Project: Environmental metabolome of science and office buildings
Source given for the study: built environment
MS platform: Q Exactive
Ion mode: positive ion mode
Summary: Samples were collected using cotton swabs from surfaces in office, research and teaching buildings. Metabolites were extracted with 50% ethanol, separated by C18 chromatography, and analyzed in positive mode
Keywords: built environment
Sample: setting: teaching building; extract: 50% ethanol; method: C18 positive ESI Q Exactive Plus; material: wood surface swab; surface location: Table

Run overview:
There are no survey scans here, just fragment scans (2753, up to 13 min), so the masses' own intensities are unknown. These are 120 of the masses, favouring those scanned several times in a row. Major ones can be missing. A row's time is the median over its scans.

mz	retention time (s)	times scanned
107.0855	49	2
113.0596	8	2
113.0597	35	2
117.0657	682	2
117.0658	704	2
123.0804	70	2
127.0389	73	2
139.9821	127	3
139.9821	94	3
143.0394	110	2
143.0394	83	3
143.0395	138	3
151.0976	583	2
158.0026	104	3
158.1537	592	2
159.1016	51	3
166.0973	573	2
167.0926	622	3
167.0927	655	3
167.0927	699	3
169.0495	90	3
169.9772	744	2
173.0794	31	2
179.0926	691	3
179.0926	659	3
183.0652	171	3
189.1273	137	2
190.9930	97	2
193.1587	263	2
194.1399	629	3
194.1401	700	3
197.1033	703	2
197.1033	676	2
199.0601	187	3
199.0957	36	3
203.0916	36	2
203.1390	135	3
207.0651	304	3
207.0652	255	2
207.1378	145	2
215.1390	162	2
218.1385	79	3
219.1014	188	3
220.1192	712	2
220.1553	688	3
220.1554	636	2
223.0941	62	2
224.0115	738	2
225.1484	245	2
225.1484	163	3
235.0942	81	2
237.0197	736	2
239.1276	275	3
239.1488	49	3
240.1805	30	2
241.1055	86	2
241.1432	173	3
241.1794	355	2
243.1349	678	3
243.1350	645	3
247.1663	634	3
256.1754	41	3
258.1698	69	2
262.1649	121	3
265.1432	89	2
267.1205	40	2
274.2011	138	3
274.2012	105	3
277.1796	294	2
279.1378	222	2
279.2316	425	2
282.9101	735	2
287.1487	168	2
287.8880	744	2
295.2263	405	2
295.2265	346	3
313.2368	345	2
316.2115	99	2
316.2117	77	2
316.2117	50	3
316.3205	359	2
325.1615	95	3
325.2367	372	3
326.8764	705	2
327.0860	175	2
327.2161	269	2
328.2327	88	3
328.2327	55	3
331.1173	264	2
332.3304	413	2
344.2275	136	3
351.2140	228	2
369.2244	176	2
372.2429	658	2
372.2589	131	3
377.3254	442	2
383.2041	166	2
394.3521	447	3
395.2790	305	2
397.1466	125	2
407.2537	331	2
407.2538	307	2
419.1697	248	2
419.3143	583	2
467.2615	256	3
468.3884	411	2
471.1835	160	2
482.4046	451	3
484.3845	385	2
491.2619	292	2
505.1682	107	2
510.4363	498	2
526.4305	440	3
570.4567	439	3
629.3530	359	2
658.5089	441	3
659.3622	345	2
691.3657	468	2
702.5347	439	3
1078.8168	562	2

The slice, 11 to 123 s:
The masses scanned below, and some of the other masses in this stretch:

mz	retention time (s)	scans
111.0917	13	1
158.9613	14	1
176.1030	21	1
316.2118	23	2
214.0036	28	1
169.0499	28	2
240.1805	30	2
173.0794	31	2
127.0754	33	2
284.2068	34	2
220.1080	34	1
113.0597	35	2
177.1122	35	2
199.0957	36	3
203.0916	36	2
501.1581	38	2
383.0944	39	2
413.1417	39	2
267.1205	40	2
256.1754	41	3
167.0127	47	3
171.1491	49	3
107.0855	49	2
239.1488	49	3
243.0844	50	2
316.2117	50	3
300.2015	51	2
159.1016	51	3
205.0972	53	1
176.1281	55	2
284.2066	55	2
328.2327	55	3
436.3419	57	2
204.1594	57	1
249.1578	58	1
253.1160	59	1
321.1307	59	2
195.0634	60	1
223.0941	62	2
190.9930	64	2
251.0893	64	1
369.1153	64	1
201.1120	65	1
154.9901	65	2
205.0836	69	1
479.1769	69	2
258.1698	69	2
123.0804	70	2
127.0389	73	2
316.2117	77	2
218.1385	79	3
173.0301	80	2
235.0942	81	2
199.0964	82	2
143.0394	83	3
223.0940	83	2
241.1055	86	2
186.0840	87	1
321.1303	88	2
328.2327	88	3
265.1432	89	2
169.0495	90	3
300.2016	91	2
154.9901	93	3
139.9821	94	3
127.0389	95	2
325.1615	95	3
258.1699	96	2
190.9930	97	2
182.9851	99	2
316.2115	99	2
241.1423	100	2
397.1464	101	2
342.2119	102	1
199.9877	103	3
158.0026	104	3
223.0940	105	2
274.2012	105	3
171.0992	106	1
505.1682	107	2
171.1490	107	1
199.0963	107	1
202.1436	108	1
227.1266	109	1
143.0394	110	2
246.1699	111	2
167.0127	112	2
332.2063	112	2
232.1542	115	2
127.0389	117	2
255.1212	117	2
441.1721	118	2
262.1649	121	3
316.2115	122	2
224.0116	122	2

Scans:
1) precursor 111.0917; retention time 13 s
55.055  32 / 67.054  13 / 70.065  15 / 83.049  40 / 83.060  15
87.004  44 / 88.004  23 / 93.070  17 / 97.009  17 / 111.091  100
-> Best ion formula, uncertain: C6H11N2+. This spectrum alone may not be enough to confirm it.

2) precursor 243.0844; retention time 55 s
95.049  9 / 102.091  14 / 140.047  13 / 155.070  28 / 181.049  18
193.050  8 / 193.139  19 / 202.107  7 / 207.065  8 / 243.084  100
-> Small ions: 155.070 C8H11O3+, 95.049 C6H7O+.

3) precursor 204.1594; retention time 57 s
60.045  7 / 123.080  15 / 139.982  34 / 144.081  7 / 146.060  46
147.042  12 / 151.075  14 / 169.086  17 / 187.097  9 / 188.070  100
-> Best ion formula, uncertain: C10H22NO3+. This scan alone may not settle the call. Some main peaks are unassigned, so the spectrum may be mixed.

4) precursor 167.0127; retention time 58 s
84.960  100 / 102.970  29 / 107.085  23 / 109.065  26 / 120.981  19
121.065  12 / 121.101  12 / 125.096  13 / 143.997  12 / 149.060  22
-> Likely inorganic or metal-containing ion. This scan alone may not settle the call. (p = 0.78)

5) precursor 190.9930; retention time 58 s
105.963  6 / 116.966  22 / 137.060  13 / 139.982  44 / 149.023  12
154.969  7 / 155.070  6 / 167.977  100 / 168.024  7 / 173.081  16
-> Likely inorganic or metal-containing ion. This scan alone may not settle the call. (p = 0.78)

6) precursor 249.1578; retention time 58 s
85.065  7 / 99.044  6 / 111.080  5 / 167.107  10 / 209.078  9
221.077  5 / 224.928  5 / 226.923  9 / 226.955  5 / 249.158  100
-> Best ion formula, uncertain: C12H22N2NaO2+. This ion alone may not settle the call. (p = 0.70).
Annotated peaks: 85.065: C5H9O+ (loss of C7H13N2NaO) | 99.044: C5H7O2+ (loss of C7H15N2Na) | 111.080: C7H11O+ (loss of C5H11N2NaO) | 167.107: C10H15O2+ (loss of C2H7N2Na) | 249.158: precursor

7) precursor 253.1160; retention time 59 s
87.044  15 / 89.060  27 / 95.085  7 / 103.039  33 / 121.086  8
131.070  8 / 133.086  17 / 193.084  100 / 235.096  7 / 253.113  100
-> Formula candidates: C10H18N2NaO4+, score 0.12. Small ions: 133.086 C6H13O3+, 131.070 C6H11O3+, 121.086 C5H13O3+, 103.039 C4H7O3+, 95.085 C7H11+, 89.060 C4H9O2+, 87.044 C4H7O2+.

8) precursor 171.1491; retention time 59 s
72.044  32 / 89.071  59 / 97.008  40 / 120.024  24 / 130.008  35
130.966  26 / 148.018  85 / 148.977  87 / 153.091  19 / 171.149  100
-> Best ion formula, uncertain: C9H19N2O+. This scan alone may not settle the call. Some main peaks are unassigned, so the spectrum may be mixed.

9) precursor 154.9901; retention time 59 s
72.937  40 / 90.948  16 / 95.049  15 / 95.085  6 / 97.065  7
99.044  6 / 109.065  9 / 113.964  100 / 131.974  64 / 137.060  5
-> Likely inorganic or metal-containing ion. (p = 0.80)

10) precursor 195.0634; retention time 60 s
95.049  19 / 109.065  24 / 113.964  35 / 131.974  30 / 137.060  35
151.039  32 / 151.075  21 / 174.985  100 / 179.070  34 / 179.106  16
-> Best ion formula, uncertain: C8H12NaO4+. Some main peaks are unassigned, so the spectrum may be mixed.

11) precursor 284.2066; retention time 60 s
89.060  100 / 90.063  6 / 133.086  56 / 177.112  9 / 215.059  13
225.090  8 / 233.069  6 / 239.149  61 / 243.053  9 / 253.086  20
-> Ion C12H30NO6+, likely [M+NH4]+ of C12H26O6; structure open. This scan alone may not settle the call. (p = 0.71).
Annotated peaks: 89.060: C4H9O2+ | 133.086: C6H13O3+ | 239.149: C10H23O6+ (loss of C2H7N)

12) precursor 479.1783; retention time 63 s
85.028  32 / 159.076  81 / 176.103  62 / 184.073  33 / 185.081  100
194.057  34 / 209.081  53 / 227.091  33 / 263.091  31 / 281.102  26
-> Small ions: 159.076 C6H11N2O3+, 85.028 C4H5O2+.

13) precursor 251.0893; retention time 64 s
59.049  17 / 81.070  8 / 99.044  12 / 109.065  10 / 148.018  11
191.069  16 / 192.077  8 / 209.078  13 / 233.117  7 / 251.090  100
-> Best ion formula, uncertain: C11H16NaO5+. This ion alone may not settle the call. (p = 0.90).
Annotated peaks: 59.049: C3H7O+ (loss of C8H9NaO4) | 81.070: C6H9+ (loss of C5H7NaO5) | 99.044: C5H7O2+ (loss of C6H9NaO3) | 109.065: C7H9O+ (loss of C4H7NaO4) | 192.077: C11H12O3+• | 209.078: C9H14NaO4+ (loss of C2H2O) | 251.090: precursor

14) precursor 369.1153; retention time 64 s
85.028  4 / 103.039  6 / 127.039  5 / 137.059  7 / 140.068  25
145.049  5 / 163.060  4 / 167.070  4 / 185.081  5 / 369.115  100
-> Best ion formula, uncertain: C15H22NaO9+. This scan alone may not settle the call. (p = 0.72).
Annotated peaks: 85.028: C4H5O2+ | 103.039: C4H7O3+ | 127.039: C6H7O3+ | 137.059: C8H9O2+ | 145.049: C6H9O4+ | 163.060: C6H11O5+ | 167.070: C9H11O3+ | 185.081: C9H13O4+ (loss of C6H9NaO5) | 369.115: precursor
Ranked candidates for C15H22O9 [M+Na]+: aucubin, OCC1=CC(O)C2C=COC(OC3OC(CO)C(O)C(O)C3O)C12, p=0.33 | none of these, p=0.67

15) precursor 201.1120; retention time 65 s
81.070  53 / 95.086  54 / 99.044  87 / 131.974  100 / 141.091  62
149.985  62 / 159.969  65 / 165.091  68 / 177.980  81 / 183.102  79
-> Best ion formula, uncertain: C10H17O4+. (p = 0.81).
Annotated peaks: 81.070: C6H9+ (loss of C4H8O4) | 95.086: C7H11+ (loss of C3H6O4) | 99.044: C5H7O2+ (loss of C5H10O2) | 141.091: C8H13O2+ (loss of C2H4O2) | 165.091: C10H13O2+ (loss of 2 H2O) | 183.102: C10H15O3+ (loss of H2O)

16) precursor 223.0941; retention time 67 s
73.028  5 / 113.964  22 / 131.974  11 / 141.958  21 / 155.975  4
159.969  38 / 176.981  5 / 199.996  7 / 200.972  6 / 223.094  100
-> Best ion formula, uncertain: C10H16NaO4+. This ion alone may not settle the call.

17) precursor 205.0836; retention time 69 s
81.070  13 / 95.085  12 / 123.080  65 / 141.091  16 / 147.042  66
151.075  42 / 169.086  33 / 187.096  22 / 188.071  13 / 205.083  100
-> Best ion formula, uncertain: C10H14NaO3+. This scan alone may not settle the call. (p = 0.84).
Annotated peaks: 81.070: C6H9+ (loss of C4H5NaO3) | 95.085: C7H11+ (loss of C3H3NaO3) | 123.080: C8H11O+ (loss of C2H3NaO2) | 141.091: C8H13O2+ (loss of C2HNaO) | 147.042: C7H8NaO2+ (loss of C3H6O) | 151.075: C9H11O2+ (loss of CH3NaO) | 169.086: C9H13O3+ (loss of CHNa) | 205.083: precursor

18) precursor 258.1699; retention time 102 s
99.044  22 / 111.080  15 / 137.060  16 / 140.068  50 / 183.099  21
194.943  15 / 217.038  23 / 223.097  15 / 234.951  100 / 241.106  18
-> Best ion formula, uncertain: C13H24NO4+. Some main peaks are unassigned, so the spectrum may be mixed.

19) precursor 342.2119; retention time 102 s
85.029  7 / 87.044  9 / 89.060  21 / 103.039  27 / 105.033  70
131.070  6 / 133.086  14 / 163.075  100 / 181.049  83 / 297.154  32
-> Ion C14H32NO8+, likely [M+NH4]+ of C14H28O8; structure open. This scan alone may not settle the call. (p = 0.82).
Annotated peaks: 85.029: C4H5O2+ | 87.044: C4H7O2+ | 89.060: C4H9O2+ | 103.039: C4H7O3+ | 105.033: C7H5O+ | 131.070: C6H11O3+ | 133.086: C6H13O3+ | 163.075: C10H11O2+ | 181.049: C9H9O4+ | 297.154: C12H25O8+ (loss of C2H7N)
Ranked candidates for C14H28O8 [M+NH4]+: CCOC(=O)COCCOCCOCCOCCOCCO, p=0.10 | none of these, p=0.90

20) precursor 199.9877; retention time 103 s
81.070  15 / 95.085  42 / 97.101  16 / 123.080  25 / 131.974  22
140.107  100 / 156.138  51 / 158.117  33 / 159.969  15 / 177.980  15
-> Probably not a sample metabolite as such: iron adduct ion, FeC5H8N2O3+. This scan alone may not settle the call. (p = 0.93)

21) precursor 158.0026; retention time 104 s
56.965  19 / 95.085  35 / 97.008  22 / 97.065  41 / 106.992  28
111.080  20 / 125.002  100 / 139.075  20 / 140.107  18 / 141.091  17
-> Unassigned.

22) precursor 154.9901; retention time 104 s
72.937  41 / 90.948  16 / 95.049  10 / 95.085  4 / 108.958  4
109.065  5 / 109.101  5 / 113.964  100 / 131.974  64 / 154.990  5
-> Likely inorganic or metal-containing ion. (p = 0.80)

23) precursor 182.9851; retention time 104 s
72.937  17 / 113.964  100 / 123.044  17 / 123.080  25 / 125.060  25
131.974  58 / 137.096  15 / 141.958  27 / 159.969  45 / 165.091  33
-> Probably not a sample metabolite as such: iron adduct ion, FeC5H7N2O2+. (p = 0.93)

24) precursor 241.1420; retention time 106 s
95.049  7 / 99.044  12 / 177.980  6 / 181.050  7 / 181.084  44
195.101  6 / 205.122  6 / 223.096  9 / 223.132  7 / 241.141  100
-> Neutral losses: H2O to 223.132, 2 H2O to 205.122, C2H6O to 195.101. Small ions: 99.044 C5H7O2+, 95.049 C6H7O+.

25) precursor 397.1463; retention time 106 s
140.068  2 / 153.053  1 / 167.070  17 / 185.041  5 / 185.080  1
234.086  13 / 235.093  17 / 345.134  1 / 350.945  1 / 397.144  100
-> Tentatively Dihydrosyringin, COc1cc(CCCO)cc(OC)c1OC1OC(CO)C(O)C(O)C1O or a related isomer (C17H26O9, [M+Na]+). (p = 0.51).
Annotated peaks: 153.053: C6H10NaO3+ | 167.070: C9H11O3+ | 185.041: C6H10NaO5+ | 185.080: C9H13O4+ | 234.086: C11H15NaO4+• | 235.093: C11H16NaO4+ (loss of C6H10O5) | 397.144: precursor
Ranked candidates for C17H26O9 [M+Na]+: Dihydrosyringin, COc1cc(CCCO)cc(OC)c1OC1OC(CO)C(O)C(O)C1O, p=0.41 | none of these, p=0.59

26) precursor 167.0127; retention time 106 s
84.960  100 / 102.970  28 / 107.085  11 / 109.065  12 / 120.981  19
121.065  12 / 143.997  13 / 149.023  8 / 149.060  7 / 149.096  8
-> Likely inorganic or metal-containing ion. This scan alone may not settle the call. (p = 0.78)

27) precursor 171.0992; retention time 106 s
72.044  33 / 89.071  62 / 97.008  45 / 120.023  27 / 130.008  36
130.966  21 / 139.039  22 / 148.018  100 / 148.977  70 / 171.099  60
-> No confident match or formula.

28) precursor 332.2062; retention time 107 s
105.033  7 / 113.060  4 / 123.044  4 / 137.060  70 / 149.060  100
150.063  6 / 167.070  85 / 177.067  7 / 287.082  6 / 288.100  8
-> Ion C16H30NO6+, likely [M+NH4]+ of C16H26O6; structure open. This scan alone may not settle the call. (p = 0.72).
Annotated peaks: 105.033: C7H5O+ | 137.060: C8H9O2+ | 149.060: C9H9O2+ | 167.070: C9H11O3+

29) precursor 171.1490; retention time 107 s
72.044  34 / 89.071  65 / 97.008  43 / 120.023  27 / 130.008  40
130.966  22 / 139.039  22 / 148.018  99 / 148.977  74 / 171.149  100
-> Best ion formula, uncertain: C9H19N2O+. This scan alone may not settle the call. Some main peaks are unassigned, so the spectrum may be mixed.

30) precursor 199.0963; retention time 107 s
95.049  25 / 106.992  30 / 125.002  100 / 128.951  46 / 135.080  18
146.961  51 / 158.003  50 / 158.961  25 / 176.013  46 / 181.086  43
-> Ion C10H15O4+, likely [M+H]+ of C10H14O4; structure open. Some main peaks are unassigned, so the spectrum may be mixed.

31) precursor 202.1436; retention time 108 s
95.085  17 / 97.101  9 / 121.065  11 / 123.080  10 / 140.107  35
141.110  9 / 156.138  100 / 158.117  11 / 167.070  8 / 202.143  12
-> Ion C10H20NO3+, likely [M+H]+ of C10H19NO3; structure open. (p = 0.81).
Annotated peaks: 95.085: C7H11+ (loss of C3H9NO3) | 97.101: C7H13+ (loss of C3H7NO3) | 121.065: C8H9O+ | 123.080: C8H11O+ | 140.107: C8H14NO+ (loss of C2H6O2) | 156.138: C9H18NO+ (loss of CH2O2) | 158.117: C8H16NO2+ (loss of C2H4O) | 202.143: precursor

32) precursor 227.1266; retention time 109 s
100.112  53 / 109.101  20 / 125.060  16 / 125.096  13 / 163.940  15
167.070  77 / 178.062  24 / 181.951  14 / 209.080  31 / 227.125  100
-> Small ions: 125.096 C8H13O+, 125.060 C7H9O2+, 109.101 C8H13+.

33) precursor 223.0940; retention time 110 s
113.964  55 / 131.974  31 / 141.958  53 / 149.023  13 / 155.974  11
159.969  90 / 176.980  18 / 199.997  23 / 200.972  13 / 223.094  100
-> Best ion formula, uncertain: C10H16NaO4+. This ion alone may not settle the call. Some main peaks are unassigned, so the spectrum may be mixed.

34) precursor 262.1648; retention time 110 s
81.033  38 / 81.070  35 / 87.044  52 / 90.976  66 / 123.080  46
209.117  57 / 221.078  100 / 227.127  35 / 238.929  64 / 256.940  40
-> Ion C12H24NO5+, likely [M+NH4]+ of C12H20O5; structure open. (p = 0.80).
Annotated peaks: 81.033: C5H5O+ | 81.070: C6H9+ (loss of C6H15NO5) | 87.044: C4H7O2+ (loss of C8H17NO3) | 123.080: C8H11O+ | 209.117: C12H17O3+ (loss of 2 H2O + NH3) | 227.127: C12H19O4+ (loss of H2O + NH3)

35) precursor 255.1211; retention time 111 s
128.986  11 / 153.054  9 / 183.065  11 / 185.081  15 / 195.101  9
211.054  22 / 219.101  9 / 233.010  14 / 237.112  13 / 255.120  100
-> Neutral losses: H2O to 237.112, 2 H2O to 219.101, C2H4O2 to 195.101. Small ions: 153.054 C8H9O3+.

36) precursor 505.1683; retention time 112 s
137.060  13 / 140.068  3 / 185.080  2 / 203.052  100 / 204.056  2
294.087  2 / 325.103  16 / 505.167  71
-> Tentatively Hovetrichoside A, COc1cc(C(CO)C(OC2OC(CO)C(O)C(O)C2O)c2ccc(O)c(OC)c2)ccc1O or a related isomer (C23H30O11, [M+Na]+). (p = 0.61).
Annotated peaks: 137.060: C8H9O2+ | 203.052: C6H12NaO6+ | 325.103: C17H18NaO5+ (loss of C6H12O6) | 505.167: precursor

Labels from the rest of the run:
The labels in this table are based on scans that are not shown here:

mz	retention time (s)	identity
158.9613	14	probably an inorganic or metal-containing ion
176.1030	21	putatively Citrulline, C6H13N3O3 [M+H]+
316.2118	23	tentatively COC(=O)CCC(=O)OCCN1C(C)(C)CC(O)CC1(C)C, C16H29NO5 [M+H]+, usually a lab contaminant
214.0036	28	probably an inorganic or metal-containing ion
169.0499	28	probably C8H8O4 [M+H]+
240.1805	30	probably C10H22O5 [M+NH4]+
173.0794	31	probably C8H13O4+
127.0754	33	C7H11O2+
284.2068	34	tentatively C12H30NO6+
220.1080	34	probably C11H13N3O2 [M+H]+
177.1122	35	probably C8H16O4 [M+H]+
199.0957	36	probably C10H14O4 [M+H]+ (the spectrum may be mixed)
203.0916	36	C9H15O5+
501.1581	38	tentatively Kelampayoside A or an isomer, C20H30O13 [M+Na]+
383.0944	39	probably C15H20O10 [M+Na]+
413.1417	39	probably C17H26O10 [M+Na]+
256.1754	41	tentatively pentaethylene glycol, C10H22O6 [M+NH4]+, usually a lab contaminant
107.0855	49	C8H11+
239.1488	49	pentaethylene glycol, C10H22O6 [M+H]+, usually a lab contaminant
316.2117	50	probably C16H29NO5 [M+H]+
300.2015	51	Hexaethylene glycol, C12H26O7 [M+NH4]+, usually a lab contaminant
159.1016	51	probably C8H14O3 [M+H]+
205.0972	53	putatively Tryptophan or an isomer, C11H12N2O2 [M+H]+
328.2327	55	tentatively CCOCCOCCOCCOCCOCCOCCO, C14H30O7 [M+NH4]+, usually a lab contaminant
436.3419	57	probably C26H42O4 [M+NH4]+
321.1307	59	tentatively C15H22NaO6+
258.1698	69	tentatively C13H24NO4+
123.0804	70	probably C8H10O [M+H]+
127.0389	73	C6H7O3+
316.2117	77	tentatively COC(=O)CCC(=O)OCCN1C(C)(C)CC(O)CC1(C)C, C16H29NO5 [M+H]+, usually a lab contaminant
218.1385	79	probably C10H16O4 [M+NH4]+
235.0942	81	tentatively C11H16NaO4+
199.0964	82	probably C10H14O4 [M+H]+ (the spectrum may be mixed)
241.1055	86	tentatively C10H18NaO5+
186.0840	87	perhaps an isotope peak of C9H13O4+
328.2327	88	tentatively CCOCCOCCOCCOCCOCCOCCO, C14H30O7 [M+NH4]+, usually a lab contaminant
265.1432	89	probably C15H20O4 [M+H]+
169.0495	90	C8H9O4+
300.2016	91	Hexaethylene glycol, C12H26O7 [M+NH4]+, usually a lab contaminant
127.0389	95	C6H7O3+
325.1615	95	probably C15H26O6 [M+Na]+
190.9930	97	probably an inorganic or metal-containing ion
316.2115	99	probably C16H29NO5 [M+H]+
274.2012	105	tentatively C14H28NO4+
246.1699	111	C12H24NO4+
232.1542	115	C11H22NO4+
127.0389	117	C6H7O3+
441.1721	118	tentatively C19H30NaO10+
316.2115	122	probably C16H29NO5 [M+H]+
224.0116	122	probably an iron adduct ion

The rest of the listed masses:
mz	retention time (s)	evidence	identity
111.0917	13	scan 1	tentatively C6H11N2+
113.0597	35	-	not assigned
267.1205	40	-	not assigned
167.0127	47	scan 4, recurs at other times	probably an inorganic or metal-containing ion (perhaps background, or a peak's tail)
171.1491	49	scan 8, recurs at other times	tentatively C9H19N2O+ (the spectrum may be mixed) (perhaps background, or a peak's tail)
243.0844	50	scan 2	not assigned
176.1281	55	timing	probably [M+NH4]+ of the molecule that gives 159.1016 (C8H14O3)
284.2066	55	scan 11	probably C12H26O6 [M+NH4]+
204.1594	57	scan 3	tentatively C10H22NO3+ (the spectrum may be mixed)
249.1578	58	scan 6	tentatively C12H22N2NaO2+
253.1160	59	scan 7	not assigned
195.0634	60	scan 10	tentatively C8H12NaO4+ (the spectrum may be mixed)
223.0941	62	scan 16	tentatively C10H16NaO4+
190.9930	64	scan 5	probably an inorganic or metal-containing ion
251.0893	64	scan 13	tentatively C11H16NaO5+
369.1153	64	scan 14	tentatively C15H22NaO9+
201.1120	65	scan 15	tentatively C10H17O4+
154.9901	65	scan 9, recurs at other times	probably an inorganic or metal-containing ion (perhaps background, or a peak's tail)
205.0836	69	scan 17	tentatively C10H14NaO3+
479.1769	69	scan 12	not assigned
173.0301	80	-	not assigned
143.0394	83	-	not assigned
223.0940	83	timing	probably [M+Na]+ of the molecule that gives 218.1385 (C10H16O4)
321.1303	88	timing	probably [M+K]+ of the molecule that gives 300.2016 (Hexaethylene glycol), usually a lab contaminant
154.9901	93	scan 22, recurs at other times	probably an inorganic or metal-containing ion (perhaps background, or a peak's tail)
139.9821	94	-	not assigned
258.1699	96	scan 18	tentatively C13H24NO4+ (the spectrum may be mixed)
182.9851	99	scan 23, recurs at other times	probably an iron adduct ion (perhaps background, or a peak's tail)
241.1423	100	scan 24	not assigned
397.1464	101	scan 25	tentatively Dihydrosyringin or an isomer, C17H26O9 [M+Na]+
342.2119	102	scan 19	probably C14H28O8 [M+NH4]+
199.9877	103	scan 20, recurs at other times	probably an iron adduct ion (perhaps background, or a peak's tail)
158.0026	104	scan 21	not assigned
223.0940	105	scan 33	tentatively C10H16NaO4+ (the spectrum may be mixed)
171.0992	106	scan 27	not assigned
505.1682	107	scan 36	tentatively Hovetrichoside A or an isomer, C23H30O11 [M+Na]+
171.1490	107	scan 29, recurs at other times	tentatively C9H19N2O+ (the spectrum may be mixed) (perhaps background, or a peak's tail)
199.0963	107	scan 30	probably C10H14O4 [M+H]+ (the spectrum may be mixed)
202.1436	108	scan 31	probably C10H19NO3 [M+H]+
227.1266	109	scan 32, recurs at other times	not assigned (perhaps background, or a peak's tail)
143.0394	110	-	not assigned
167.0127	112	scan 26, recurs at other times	probably an inorganic or metal-containing ion (perhaps background, or a peak's tail)
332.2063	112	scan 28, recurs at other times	probably C16H26O6 [M+NH4]+ (perhaps background, or a peak's tail)
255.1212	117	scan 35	not assigned
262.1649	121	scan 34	probably C12H20O5 [M+NH4]+

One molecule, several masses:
- At 51 s, 2 masses probably come from one molecule, C8H14O3: 159.1016 [M+H]+ and 176.1281 [M+NH4]+.
- At 79 s, 2 masses probably come from one molecule, C10H16O4: 218.1385 [M+NH4]+ and 223.0940 [M+Na]+.
- At 91 s, 2 masses probably come from one molecule, Hexaethylene glycol (C12H26O7), usually a lab contaminant: 300.2016 [M+NH4]+ and 321.1303 [M+K]+.